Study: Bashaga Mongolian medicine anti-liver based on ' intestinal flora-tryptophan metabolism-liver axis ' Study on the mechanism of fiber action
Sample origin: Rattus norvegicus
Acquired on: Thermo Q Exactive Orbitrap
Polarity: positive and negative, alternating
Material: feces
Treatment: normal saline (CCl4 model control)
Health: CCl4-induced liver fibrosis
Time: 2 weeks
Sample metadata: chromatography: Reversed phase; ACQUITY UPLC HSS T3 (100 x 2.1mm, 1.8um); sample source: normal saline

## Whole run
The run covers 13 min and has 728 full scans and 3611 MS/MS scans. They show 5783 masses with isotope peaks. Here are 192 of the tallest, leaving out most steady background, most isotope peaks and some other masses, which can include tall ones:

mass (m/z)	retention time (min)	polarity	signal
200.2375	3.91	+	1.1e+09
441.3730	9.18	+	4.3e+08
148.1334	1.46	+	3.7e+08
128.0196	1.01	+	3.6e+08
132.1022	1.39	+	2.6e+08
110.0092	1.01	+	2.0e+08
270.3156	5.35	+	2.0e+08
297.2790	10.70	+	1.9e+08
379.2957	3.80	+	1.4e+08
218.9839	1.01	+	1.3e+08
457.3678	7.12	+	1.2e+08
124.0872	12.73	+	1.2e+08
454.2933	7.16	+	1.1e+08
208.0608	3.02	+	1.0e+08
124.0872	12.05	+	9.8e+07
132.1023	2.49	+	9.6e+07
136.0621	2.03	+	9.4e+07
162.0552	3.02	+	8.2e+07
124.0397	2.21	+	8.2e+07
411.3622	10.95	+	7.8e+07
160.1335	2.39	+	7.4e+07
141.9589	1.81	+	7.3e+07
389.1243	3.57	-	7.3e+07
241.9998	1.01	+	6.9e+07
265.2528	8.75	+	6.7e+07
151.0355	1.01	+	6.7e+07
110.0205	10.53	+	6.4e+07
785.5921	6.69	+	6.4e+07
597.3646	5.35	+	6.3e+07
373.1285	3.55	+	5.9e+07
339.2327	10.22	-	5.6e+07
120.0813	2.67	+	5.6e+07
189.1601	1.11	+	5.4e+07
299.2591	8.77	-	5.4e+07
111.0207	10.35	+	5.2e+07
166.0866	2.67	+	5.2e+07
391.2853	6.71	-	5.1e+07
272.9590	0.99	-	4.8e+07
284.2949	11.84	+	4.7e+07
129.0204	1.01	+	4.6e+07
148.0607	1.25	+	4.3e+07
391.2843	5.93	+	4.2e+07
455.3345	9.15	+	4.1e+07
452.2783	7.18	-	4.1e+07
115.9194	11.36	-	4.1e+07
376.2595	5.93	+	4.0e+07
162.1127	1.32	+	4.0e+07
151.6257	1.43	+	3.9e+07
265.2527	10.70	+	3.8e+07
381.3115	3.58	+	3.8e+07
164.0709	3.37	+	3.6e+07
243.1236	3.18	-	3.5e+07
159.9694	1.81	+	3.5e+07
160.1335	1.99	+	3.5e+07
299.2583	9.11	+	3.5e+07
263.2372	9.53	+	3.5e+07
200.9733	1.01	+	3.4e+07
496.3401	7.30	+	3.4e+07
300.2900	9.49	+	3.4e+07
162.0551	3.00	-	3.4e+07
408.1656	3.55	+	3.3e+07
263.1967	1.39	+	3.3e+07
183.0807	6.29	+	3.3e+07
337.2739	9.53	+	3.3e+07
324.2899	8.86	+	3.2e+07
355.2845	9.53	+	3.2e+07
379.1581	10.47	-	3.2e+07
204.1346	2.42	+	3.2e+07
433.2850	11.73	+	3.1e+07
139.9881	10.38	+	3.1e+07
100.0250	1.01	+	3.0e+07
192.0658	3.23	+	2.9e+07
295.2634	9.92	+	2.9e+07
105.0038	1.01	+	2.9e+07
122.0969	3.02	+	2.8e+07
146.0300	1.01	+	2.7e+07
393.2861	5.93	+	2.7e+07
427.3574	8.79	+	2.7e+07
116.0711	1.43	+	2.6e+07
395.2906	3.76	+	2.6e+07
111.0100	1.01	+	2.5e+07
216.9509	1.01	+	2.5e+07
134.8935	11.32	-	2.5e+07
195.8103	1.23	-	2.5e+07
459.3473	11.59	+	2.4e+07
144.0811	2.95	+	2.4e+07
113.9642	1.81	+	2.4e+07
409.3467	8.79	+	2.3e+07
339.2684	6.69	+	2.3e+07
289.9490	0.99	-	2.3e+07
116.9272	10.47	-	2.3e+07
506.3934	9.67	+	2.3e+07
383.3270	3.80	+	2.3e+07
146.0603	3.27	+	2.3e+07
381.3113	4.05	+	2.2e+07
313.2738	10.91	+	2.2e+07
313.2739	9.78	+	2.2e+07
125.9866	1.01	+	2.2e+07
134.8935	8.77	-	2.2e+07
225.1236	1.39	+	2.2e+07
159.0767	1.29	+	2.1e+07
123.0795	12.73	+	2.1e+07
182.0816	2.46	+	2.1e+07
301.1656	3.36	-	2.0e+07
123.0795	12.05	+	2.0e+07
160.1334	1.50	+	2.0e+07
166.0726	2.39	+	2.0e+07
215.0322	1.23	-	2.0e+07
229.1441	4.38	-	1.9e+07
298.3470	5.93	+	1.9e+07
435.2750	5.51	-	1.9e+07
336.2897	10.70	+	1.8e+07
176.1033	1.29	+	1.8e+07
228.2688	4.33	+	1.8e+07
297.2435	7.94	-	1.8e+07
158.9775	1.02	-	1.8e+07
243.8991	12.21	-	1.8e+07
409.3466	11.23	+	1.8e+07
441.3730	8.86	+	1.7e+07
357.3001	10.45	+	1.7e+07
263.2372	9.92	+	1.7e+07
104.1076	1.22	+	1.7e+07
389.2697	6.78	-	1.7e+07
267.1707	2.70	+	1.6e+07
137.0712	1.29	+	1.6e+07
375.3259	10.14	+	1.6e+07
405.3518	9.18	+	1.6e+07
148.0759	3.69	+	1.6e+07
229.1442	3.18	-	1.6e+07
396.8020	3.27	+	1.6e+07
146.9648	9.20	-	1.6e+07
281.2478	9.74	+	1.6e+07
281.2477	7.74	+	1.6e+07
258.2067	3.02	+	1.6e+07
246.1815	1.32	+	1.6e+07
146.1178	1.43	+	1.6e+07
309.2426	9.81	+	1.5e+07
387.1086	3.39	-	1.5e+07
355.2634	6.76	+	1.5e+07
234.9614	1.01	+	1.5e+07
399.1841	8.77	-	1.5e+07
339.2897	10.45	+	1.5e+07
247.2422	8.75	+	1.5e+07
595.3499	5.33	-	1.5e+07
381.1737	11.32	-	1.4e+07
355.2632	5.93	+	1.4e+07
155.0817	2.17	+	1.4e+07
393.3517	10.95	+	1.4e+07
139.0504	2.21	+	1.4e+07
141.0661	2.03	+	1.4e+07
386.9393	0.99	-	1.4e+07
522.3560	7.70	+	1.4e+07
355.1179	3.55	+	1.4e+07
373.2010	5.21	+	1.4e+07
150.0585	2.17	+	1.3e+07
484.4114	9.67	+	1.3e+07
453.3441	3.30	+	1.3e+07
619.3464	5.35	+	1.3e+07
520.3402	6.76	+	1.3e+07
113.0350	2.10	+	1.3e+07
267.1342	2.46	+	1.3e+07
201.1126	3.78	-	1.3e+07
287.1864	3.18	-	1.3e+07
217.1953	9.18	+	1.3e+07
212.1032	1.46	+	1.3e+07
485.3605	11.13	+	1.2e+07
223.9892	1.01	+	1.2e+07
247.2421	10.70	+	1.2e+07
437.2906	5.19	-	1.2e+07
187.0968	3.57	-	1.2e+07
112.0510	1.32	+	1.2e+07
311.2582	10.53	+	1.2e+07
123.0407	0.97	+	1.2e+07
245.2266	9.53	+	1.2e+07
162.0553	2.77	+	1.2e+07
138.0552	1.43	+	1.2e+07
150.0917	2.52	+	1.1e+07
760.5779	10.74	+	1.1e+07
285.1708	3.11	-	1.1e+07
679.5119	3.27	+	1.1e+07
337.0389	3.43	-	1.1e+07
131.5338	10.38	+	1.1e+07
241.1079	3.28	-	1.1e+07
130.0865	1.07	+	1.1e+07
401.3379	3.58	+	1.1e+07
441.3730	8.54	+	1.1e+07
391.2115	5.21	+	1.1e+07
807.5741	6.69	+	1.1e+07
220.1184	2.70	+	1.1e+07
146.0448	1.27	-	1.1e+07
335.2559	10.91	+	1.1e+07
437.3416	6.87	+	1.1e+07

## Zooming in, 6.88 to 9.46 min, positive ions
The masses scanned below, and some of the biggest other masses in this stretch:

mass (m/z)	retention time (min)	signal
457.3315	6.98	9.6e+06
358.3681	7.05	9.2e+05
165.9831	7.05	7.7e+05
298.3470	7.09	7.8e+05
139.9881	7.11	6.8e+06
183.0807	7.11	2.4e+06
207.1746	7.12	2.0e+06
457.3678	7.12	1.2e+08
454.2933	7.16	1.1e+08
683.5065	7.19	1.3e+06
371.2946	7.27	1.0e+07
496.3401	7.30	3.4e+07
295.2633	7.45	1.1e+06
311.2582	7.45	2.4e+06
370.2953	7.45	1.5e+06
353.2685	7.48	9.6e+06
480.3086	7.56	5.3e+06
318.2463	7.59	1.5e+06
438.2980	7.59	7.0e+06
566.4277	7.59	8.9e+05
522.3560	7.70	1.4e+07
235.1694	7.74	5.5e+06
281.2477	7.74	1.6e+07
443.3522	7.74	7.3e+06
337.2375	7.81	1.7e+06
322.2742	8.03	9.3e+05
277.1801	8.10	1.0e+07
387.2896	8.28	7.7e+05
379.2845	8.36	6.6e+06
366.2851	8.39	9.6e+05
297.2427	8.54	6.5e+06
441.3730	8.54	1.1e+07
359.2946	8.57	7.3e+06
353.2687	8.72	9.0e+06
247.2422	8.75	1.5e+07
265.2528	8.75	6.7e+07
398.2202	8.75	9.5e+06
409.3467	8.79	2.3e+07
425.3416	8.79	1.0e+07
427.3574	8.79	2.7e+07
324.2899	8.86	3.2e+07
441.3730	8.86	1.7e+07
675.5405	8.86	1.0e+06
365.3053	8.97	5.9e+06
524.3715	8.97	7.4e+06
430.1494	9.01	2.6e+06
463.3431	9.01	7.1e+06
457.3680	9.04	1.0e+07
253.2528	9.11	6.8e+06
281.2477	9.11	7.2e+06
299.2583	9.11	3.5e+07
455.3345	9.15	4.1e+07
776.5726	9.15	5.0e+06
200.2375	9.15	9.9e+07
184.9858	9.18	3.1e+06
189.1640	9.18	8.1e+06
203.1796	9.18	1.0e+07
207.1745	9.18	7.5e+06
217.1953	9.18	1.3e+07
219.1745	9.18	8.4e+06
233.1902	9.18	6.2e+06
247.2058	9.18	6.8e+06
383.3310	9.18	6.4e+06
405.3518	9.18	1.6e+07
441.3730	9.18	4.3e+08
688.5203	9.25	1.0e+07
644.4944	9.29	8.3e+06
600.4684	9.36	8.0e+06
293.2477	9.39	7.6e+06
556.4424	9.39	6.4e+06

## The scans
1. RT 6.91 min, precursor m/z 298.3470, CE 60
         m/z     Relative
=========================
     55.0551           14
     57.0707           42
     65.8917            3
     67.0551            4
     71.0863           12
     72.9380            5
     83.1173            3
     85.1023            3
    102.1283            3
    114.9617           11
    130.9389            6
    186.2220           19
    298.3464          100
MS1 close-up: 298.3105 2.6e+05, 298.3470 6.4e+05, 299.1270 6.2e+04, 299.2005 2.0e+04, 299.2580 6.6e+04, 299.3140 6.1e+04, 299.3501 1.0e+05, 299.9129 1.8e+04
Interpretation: Small ions: 102.1283 C6H16N+, 71.0863 C5H11+.

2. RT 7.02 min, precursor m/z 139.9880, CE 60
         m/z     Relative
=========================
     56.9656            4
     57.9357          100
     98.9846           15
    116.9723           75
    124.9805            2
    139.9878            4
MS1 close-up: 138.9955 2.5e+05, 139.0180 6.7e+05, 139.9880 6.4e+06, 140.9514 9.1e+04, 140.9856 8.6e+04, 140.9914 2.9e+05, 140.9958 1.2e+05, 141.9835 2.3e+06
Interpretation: Likely inorganic or metal-containing ion. Confidence 0.80.

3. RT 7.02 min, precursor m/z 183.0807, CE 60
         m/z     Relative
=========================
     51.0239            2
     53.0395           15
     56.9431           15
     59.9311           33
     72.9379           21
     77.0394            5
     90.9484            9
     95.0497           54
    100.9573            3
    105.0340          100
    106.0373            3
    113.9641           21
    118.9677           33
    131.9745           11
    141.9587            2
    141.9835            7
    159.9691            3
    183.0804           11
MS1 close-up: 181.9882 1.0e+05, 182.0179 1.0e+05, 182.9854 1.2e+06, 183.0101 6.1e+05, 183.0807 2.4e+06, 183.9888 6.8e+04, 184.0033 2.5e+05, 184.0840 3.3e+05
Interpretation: [M+H]+ of C13H10O, probably Benzophenone, O=C(c1ccccc1)c1ccccc1. Confidence 0.89.
Fragment ions: 183.0804 = C13H11O+ precursor; 105.0340 = C7H5O+ benzoyl; 95.0497 = C6H7O+ loss of C7H4; 77.0394 = C6H5+ phenyl; 53.0395 = C4H5+
Possible structures for C13H10O [M+H]+ (probability): Benzophenone, O=C(c1ccccc1)c1ccccc1, p=0.89; other, p=0.11

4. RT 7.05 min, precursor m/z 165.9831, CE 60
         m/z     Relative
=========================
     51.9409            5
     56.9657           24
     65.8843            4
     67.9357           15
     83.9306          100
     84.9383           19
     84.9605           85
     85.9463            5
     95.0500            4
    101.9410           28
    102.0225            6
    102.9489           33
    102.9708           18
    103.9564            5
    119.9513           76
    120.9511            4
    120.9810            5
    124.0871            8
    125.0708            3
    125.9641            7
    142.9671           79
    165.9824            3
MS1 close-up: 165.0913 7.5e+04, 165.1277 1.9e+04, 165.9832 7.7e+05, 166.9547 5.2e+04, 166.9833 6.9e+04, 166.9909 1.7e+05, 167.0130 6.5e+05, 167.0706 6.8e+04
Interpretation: Likely inorganic or metal-containing ion. Confidence 0.80.

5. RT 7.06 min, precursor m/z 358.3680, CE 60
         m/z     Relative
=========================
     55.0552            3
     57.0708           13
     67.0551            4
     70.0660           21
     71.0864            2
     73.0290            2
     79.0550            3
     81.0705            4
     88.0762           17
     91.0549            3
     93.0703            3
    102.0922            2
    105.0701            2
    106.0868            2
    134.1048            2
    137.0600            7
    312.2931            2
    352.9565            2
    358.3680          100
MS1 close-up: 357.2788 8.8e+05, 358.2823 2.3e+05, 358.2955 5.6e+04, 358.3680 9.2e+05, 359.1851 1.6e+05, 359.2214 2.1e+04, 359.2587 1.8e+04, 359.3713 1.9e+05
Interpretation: The ion is C22H48NO2+. Confidence 1.00.
Fragment ions: 358.3680 = C22H48NO2+ precursor; 93.0703 = C7H9+; 81.0705 = C6H9+; 79.0550 = C6H7+; 73.0290 = C3H5O2+; 71.0864 = C5H11+; 67.0551 = C5H7+; 57.0708 = C4H9+; 55.0552 = C4H7+

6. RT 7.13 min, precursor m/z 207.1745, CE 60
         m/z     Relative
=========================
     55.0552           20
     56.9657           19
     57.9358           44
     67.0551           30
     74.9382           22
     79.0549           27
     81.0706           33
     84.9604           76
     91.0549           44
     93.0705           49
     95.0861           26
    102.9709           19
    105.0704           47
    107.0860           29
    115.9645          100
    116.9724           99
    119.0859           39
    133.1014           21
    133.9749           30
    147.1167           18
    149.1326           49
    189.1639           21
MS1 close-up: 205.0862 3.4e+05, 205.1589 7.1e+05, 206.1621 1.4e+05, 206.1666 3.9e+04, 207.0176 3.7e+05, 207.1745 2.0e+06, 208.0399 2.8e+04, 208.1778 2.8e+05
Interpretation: C14H23O+; most likely C14H22O as [M+H]+. No structure assigned. Confidence 0.74.
Fragment ions: 189.1639 = C14H21+ loss of H2O; 149.1326 = C11H17+ loss of C3H6O; 147.1167 = C11H15+ loss of C3H8O; 133.1014 = C10H13+ loss of C4H10O; 119.0859 = C9H11+ loss of C5H12O; 107.0860 = C8H11+; 105.0704 = C8H9+; 95.0861 = C7H11+; 93.0705 = C7H9+; 91.0549 = C7H7+; 81.0706 = C6H9+; 79.0549 = C6H7+; 67.0551 = C5H7+; 55.0552 = C4H7+

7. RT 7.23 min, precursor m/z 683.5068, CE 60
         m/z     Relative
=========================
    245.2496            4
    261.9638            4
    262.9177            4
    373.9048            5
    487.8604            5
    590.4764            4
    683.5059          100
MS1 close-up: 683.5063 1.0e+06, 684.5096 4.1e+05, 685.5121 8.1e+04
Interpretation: Likely inorganic or metal-containing ion. Confidence 0.65.

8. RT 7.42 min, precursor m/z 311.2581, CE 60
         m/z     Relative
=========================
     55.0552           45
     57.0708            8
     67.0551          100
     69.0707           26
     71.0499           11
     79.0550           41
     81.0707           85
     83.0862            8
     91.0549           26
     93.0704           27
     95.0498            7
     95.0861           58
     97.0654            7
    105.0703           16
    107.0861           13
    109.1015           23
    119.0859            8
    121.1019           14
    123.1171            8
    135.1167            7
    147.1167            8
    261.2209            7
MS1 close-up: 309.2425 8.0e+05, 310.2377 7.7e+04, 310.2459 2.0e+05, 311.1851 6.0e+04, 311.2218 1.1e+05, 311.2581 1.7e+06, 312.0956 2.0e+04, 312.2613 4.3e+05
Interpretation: Tentatively the lipid FA 18:2;O methyl ester (C19H34O3, [M+H]+). Confidence 0.52.
Fragment ions: 147.1167 = C11H15+; 135.1167 = C10H15+; 123.1171 = C9H15+; 121.1019 = C9H13+; 119.0859 = C9H11+; 109.1015 = C8H13+; 107.0861 = C8H11+; 105.0703 = C8H9+; 97.0654 = C6H9O+; 95.0861 = C7H11+; 95.0498 = C6H7O+; 93.0704 = C7H9+; 91.0549 = C7H7+; 83.0862 = C6H11+; 81.0707 = C6H9+; 79.0550 = C6H7+; 71.0499 = C4H7O+; 69.0707 = C5H9+; 67.0551 = C5H7+; 57.0708 = C4H9+; 55.0552 = C4H7+

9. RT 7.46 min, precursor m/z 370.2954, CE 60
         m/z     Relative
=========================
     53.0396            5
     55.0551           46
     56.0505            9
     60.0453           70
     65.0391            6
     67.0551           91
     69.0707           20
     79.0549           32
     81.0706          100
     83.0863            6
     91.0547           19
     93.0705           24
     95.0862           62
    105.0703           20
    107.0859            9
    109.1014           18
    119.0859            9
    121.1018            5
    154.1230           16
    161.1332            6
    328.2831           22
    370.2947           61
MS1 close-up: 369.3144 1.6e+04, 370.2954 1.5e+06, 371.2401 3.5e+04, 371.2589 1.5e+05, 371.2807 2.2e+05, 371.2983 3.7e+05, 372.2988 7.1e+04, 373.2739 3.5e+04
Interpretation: Small ions: 161.1332 C12H17+, 154.1230 C9H16NO+, 121.1018 C9H13+, 119.0859 C9H11+, 109.1014 C8H13+, 107.0859 C8H11+, 105.0703 C8H9+, 95.0862 C7H11+, 93.0705 C7H9+, 91.0547 C7H7+, 83.0863 C6H11+, 81.0706 C6H9+, 79.0549 C6H7+, 69.0707 C5H9+, 67.0551 C5H7+, 65.0391 C5H5+. Possible markers: 91.0547 (benzyl or tropylium).

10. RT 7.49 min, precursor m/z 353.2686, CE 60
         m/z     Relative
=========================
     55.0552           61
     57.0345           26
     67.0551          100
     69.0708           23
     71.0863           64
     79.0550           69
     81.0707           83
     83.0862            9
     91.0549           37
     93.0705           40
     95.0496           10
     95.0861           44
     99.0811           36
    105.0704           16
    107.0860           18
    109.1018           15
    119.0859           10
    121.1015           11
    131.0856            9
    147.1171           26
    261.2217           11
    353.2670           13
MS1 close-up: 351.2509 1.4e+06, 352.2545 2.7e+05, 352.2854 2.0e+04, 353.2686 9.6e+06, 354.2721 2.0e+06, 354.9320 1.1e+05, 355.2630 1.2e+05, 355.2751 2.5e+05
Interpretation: Likely the lipid MG 18:3 (C21H36O4, [M+H]+). Confidence 0.76.
Fragment ions: 353.2670 = C21H37O4+ precursor; 261.2217 = C18H29O+ loss of C3H8O3; 147.1171 = C11H15+; 131.0856 = C10H11+; 121.1015 = C9H13+; 119.0859 = C9H11+; 109.1018 = C8H13+; 107.0860 = C8H11+; 105.0704 = C8H9+; 99.0811 = C6H11O+; 95.0861 = C7H11+; 95.0496 = C6H7O+; 93.0705 = C7H9+; 91.0549 = C7H7+; 83.0862 = C6H11+; 81.0707 = C6H9+; 79.0550 = C6H7+; 71.0863 = C5H11+; 69.0708 = C5H9+; 67.0551 = C5H7+; 57.0345 = C3H5O+; 55.0552 = C4H7+

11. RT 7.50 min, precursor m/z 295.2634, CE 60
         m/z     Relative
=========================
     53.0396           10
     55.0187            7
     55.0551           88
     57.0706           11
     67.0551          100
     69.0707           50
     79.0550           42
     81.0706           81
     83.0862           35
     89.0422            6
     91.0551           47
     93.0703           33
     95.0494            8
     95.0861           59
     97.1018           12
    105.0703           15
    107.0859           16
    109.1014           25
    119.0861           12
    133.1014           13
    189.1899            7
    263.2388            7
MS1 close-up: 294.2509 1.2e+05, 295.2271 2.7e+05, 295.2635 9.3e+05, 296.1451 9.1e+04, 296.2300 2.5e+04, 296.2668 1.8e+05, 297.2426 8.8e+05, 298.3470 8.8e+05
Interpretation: Tentatively the lipid FA 18:1;O methyl ester (C19H36O3, [M+H-H2O]+). Confidence 0.62.
Fragment ions: 263.2388 = C18H31O+ loss of CH4O; 133.1014 = C10H13+; 119.0861 = C9H11+; 109.1014 = C8H13+; 107.0859 = C8H11+; 105.0703 = C8H9+; 97.1018 = C7H13+; 95.0861 = C7H11+; 95.0494 = C6H7O+; 93.0703 = C7H9+; 91.0551 = C7H7+; 83.0862 = C6H11+; 81.0706 = C6H9+; 79.0550 = C6H7+; 69.0707 = C5H9+; 67.0551 = C5H7+; 57.0706 = C4H9+; 55.0551 = C4H7+; 55.0187 = C3H3O+; 53.0396 = C4H5+

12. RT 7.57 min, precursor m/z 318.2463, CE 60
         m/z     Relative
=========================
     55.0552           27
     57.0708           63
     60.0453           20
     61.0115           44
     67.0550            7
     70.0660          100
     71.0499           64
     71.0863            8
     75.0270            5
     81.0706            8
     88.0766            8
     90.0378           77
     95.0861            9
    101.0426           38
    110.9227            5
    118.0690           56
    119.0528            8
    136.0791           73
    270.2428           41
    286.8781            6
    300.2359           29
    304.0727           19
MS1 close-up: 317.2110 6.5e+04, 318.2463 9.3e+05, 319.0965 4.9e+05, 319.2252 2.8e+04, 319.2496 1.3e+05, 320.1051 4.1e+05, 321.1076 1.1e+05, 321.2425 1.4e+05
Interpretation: C17H36NO2S+; most likely C17H35NO2S as [M+H]+. No structure assigned. Confidence 0.97.
Fragment ions: 136.0791 = C5H14NOS+; 119.0528 = C5H11OS+; 118.0690 = C5H12NS+; 101.0426 = C5H9S+; 95.0861 = C7H11+; 90.0378 = C3H8NS+; 88.0766 = C4H10NO+; 81.0706 = C6H9+; 75.0270 = C3H7S+; 71.0863 = C5H11+; 71.0499 = C4H7O+; 70.0660 = C4H8N+; 67.0550 = C5H7+; 61.0115 = C2H5S+; 60.0453 = C2H6NO+; 57.0708 = C4H9+; 55.0552 = C4H7+
Possible structures for C17H35NO2S [M+H]+ (probability): N-(1-hydroxy-4-methylsulfanylbutan-2-yl)dodecanamide, CCCCCCCCCCCC(=O)NC(CO)CCSC, p=0.23; other, p=0.77

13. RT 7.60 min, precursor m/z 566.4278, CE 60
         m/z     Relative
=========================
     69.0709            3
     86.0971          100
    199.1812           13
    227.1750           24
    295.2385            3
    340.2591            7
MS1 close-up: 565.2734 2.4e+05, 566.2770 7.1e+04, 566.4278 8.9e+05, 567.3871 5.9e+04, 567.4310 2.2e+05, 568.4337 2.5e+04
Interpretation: Small ions: 86.0971 C5H12N+. Possible markers: 86.0971 (leucine or isoleucine immonium).

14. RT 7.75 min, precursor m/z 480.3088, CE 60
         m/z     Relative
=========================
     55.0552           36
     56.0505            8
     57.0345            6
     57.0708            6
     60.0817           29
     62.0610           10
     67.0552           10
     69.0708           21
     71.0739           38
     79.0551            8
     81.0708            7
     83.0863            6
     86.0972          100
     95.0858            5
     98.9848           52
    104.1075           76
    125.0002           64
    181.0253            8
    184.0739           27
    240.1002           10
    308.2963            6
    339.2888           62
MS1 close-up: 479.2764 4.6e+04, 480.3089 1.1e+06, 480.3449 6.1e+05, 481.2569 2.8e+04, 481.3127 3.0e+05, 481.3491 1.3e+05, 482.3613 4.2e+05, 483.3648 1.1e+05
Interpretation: The ion is C23H47NO7P+. Confidence 1.00. Likely class: Glycerophospholipids.
Fragment ions: 308.2963 = C20H38NO+; 240.1002 = C8H19NO5P+; 184.0739 = C5H15NO4P+; 125.0002 = C2H6O4P+; 104.1075 = C5H14NO+; 98.9848 = H4O4P+; 95.0858 = C7H11+; 86.0972 = C5H12N+; 83.0863 = C6H11+; 81.0708 = C6H9+; 79.0551 = C6H7+; 69.0708 = C5H9+; 67.0552 = C5H7+; 62.0610 = C2H8NO+; 60.0817 = C3H10N+; 57.0708 = C4H9+; 57.0345 = C3H5O+; 56.0505 = C3H6N+; 55.0552 = C4H7+

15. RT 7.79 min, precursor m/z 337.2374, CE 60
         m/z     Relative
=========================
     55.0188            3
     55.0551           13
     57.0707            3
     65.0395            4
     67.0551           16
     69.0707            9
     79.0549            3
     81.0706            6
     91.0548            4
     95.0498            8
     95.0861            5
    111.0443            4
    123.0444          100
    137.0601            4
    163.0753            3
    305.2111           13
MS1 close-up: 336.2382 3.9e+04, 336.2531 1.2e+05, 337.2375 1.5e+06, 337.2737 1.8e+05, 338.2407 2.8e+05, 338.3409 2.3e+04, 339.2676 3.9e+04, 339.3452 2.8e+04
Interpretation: C20H33O4+; most likely C20H32O4 as [M+H]+. No structure assigned. Confidence 0.95.
Fragment ions: 123.0444 = C7H7O2+; 95.0861 = C7H11+; 95.0498 = C6H7O+; 81.0706 = C6H9+; 69.0707 = C5H9+; 67.0551 = C5H7+; 55.0551 = C4H7+
Possible structures for C20H32O4 [M+H]+ (probability): COC(=O)CCCCCCCCCCCCc1cc(O)cc(O)c1 (in silico), p=0.12; other, p=0.88

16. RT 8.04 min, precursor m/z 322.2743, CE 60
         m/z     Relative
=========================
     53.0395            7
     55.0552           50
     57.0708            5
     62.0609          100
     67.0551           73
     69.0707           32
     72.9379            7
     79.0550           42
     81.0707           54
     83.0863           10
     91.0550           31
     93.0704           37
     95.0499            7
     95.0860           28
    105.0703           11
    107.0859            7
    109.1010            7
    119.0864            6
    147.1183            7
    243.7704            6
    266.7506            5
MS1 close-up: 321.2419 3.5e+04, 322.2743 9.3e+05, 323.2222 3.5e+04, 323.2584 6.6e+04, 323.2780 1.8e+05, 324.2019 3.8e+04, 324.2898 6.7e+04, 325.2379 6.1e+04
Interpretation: [M+H]+ of NAE 18:3, C20H35NO2; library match, given at the level the spectrum supports.
Fragment ions: 107.0859 = C8H11+; 95.0860 = C7H11+; 93.0704 = C7H9+; 91.0550 = C7H7+; 81.0707 = C6H9+; 79.0550 = C6H7+; 69.0707 = C5H9+; 67.0551 = C5H7+; 62.0609 = C2H8NO+; 55.0552 = C4H7+

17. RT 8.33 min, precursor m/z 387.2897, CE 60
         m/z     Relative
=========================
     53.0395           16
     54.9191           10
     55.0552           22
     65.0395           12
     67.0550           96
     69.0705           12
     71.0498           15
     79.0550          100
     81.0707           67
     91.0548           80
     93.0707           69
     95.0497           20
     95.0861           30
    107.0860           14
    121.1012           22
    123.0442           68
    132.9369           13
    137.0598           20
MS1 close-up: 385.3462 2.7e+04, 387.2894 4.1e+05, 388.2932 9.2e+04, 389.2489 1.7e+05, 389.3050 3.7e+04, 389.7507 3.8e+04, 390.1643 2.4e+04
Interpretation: The ion is C25H39O3+. Confidence 0.95.
Fragment ions: 137.0598 = C8H9O2+; 123.0442 = C7H7O2+; 121.1012 = C9H13+; 107.0860 = C8H11+; 95.0861 = C7H11+; 95.0497 = C6H7O+; 93.0707 = C7H9+; 91.0548 = C7H7+; 81.0707 = C6H9+; 79.0550 = C6H7+; 71.0498 = C4H7O+; 69.0705 = C5H9+; 67.0550 = C5H7+; 65.0395 = C5H5+; 55.0552 = C4H7+; 53.0395 = C4H5+

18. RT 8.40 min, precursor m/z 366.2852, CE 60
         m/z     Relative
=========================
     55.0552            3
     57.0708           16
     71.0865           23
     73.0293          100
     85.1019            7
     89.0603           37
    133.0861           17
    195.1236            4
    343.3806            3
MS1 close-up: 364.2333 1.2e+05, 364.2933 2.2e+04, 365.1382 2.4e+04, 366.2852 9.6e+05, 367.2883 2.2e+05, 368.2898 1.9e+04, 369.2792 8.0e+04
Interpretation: C18H40NO6+; most likely C18H36O6 as [M+NH4]+. No structure assigned. Confidence 0.95.
Fragment ions: 195.1236 = C8H19O5+; 133.0861 = C6H13O3+; 89.0603 = C4H9O2+; 85.1019 = C6H13+; 73.0293 = C3H5O2+; 71.0865 = C5H11+; 57.0708 = C4H9+

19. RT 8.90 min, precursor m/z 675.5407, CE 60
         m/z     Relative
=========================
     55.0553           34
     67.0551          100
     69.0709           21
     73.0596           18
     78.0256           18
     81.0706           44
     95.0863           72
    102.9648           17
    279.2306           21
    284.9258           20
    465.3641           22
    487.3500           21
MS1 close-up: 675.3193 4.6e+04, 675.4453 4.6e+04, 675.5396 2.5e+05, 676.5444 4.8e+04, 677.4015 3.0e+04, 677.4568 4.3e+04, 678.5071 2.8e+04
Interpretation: Small ions: 95.0863 C7H11+, 81.0706 C6H9+.

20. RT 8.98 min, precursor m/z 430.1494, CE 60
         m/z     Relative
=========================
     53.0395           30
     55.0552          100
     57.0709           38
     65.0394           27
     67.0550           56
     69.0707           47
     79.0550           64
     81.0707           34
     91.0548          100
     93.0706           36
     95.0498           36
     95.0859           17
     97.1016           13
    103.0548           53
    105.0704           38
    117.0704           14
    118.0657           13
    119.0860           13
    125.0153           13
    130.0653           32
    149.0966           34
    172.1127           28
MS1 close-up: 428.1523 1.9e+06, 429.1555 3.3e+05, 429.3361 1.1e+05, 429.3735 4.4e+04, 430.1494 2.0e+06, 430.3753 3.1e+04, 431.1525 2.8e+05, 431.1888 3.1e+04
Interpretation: Small ions: 172.1127 C12H14N+, 149.0966 C10H13O+, 130.0653 C9H8N+, 119.0860 C9H11+, 118.0657 C8H8N+, 117.0704 C9H9+, 105.0704 C8H9+, 103.0548 C8H7+, 97.1016 C7H13+, 95.0859 C7H11+, 95.0498 C6H7O+, 93.0706 C7H9+, 91.0548 C7H7+, 81.0707 C6H9+, 79.0550 C6H7+, 69.0707 C5H9+, 67.0550 C5H7+. Possible markers: 130.0653 (indole methylene), 91.0548 (benzyl or tropylium).

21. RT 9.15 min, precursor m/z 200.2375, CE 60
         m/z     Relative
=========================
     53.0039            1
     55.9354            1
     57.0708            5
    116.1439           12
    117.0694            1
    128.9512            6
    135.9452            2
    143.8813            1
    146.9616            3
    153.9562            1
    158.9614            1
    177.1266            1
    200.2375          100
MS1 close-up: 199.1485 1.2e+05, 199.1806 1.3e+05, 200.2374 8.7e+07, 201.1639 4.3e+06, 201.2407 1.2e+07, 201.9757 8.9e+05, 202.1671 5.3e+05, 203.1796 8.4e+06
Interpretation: The ion is C13H30N+. Confidence 0.98. Likely class: Organonitrogen compounds. This scan alone may not settle the call.
Fragment ions: 200.2375 = C13H30N+ precursor; 116.1439 = C7H18N+ loss of C6H12; 57.0708 = C4H9+

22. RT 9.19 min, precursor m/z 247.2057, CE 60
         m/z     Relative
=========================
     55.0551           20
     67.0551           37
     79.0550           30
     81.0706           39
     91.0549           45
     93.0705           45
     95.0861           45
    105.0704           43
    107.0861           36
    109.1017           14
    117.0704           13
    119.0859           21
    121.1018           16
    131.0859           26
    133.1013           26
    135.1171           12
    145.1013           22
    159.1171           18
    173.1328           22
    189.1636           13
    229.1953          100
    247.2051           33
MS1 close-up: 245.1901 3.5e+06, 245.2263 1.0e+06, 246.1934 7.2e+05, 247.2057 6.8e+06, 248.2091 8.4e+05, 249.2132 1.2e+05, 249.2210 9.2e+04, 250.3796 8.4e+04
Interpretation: The ion is C17H27O+. Confidence 1.00.
Fragment ions: 247.2051 = C17H27O+ precursor; 229.1953 = C17H25+ loss of H2O; 173.1328 = C13H17+ loss of C4H10O; 159.1171 = C12H15+ loss of C5H12O; 145.1013 = C11H13+; 135.1171 = C10H15+; 133.1013 = C10H13+; 131.0859 = C10H11+; 121.1018 = C9H13+; 119.0859 = C9H11+; 117.0704 = C9H9+; 109.1017 = C8H13+; 107.0861 = C8H11+; 105.0704 = C8H9+; 95.0861 = C7H11+; 93.0705 = C7H9+; 91.0549 = C7H7+; 81.0706 = C6H9+; 79.0550 = C6H7+; 67.0551 = C5H7+; 55.0551 = C4H7+
Possible structures for C17H26O [M+H]+ (probability): CCC=CCC=CCC=CCC=CCCC(C)=O (in silico), p=0.13; other, p=0.87

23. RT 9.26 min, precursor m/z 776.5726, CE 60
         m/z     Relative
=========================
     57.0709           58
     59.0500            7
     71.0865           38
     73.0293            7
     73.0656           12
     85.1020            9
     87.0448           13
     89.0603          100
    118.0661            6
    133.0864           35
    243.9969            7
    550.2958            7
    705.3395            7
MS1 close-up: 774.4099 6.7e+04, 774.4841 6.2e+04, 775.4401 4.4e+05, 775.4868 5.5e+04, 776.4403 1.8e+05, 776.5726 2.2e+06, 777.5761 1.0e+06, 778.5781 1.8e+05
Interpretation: C38H82NO14+; most likely C38H78O14 as [M+NH4]+. No structure assigned. Confidence 0.90.
Fragment ions: 133.0864 = C6H13O3+; 89.0603 = C4H9O2+; 87.0448 = C4H7O2+; 85.1020 = C6H13+; 73.0656 = C4H9O+; 73.0293 = C3H5O2+; 71.0865 = C5H11+; 59.0500 = C3H7O+; 57.0709 = C4H9+
Possible structures for C38H78O14 [M+NH4]+ (probability): CCCCCCCCCCCCOCCOCCOCCOCCOCCOCCOCCOCCOCCOCCOCCOCCOCCO, p=0.47; other, p=0.53

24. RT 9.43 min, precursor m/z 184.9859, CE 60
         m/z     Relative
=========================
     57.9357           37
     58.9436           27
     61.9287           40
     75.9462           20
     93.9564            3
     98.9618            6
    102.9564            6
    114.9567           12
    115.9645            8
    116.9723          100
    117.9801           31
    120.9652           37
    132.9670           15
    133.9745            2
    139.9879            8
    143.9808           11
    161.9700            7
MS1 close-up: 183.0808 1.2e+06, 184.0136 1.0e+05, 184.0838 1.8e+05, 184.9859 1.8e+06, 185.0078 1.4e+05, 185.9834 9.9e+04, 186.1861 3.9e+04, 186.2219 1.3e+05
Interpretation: Likely inorganic or metal-containing ion. Confidence 0.80.

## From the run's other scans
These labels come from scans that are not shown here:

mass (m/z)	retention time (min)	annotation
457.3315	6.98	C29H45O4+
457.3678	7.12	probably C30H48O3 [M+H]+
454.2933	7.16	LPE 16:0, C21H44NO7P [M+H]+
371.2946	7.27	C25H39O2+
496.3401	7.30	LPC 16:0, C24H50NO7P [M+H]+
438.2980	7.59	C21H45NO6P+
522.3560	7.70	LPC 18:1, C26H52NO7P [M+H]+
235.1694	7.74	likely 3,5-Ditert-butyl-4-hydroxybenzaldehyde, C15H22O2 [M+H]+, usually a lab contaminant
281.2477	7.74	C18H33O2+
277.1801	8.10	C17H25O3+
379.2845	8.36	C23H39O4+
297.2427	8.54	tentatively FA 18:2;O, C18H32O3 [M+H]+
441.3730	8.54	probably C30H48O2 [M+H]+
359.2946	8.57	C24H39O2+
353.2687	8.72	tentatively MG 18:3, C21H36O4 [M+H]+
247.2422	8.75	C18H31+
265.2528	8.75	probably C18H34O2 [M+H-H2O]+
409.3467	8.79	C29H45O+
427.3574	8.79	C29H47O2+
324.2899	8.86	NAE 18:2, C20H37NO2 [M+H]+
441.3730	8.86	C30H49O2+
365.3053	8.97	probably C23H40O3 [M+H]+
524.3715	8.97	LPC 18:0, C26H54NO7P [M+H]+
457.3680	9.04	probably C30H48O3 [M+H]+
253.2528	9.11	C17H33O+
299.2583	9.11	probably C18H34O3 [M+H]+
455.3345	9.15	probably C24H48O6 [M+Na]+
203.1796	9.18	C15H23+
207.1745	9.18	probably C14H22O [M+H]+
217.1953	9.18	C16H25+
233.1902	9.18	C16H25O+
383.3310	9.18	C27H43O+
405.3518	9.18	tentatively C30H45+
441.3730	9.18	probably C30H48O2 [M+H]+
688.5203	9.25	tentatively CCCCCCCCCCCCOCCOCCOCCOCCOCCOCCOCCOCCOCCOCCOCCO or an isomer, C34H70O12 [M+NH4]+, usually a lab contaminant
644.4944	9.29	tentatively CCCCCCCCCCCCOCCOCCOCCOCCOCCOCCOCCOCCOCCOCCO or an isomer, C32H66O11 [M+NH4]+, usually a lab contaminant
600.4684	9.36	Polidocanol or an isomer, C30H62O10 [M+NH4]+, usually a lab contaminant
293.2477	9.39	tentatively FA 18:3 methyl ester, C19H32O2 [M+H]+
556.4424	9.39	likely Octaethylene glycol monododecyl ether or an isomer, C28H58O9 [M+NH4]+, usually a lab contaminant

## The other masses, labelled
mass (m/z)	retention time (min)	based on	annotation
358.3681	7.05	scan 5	C22H48NO2+
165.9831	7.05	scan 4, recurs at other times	probably an inorganic or metal-containing ion (perhaps background, or a peak's tail)
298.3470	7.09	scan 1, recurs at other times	no label (perhaps background, or a peak's tail)
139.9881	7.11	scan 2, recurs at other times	probably an inorganic or metal-containing ion (perhaps background, or a peak's tail)
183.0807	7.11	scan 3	likely Benzophenone, C13H10O [M+H]+, usually a lab contaminant
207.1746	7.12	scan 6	probably C14H22O [M+H]+
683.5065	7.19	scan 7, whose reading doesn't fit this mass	no label
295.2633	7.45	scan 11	tentatively FA 18:1;O methyl ester, C19H36O3 [M+H-H2O]+
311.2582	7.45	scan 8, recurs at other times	tentatively FA 18:2;O methyl ester, C19H34O3 [M+H]+ (perhaps background, or a peak's tail)
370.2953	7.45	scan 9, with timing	probably [M+NH4]+ of the molecule that gives 353.2685 (likely MG 18:3)
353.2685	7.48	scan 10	likely MG 18:3, C21H36O4 [M+H]+
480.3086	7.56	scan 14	C23H47NO7P+
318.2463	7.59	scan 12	probably C17H35NO2S [M+H]+
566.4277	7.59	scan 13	no label
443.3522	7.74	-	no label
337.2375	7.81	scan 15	probably C20H32O4 [M+H]+
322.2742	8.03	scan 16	putatively NAE 18:3, C20H35NO2 [M+H]+
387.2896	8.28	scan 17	C25H39O3+
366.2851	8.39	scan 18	probably C18H36O6 [M+NH4]+
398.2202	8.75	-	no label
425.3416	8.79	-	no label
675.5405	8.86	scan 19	no label
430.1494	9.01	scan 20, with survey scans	probably an isotope peak of 428.1524
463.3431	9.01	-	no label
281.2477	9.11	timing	probably [M+H-H2O]+ of the molecule that gives 299.2583 (C18H34O3)
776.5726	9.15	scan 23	probably C38H78O14 [M+NH4]+, in a PEG-type series, so probably a contaminant
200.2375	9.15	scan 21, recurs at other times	probably C13H30N+ (perhaps background, or a peak's tail)
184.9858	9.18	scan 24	probably an inorganic or metal-containing ion
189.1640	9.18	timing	probably [M+H-H2O]+ of the molecule that gives 207.1745 (C14H22O)
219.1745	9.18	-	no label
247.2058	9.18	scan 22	C17H27O+

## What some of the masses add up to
- At 7.48 min, 2 masses probably come from one molecule, likely MG 18:3 (C21H36O4): 353.2685 [M+H]+ and 370.2953 [M+NH4]+.
- At 9.11 min, 2 masses probably come from one molecule, C18H34O3: 299.2583 [M+H]+ and 281.2477 [M+H-H2O]+.
- At 9.18 min, 2 masses probably come from one molecule, C14H22O: 207.1745 [M+H]+ and 189.1640 [M+H-H2O]+.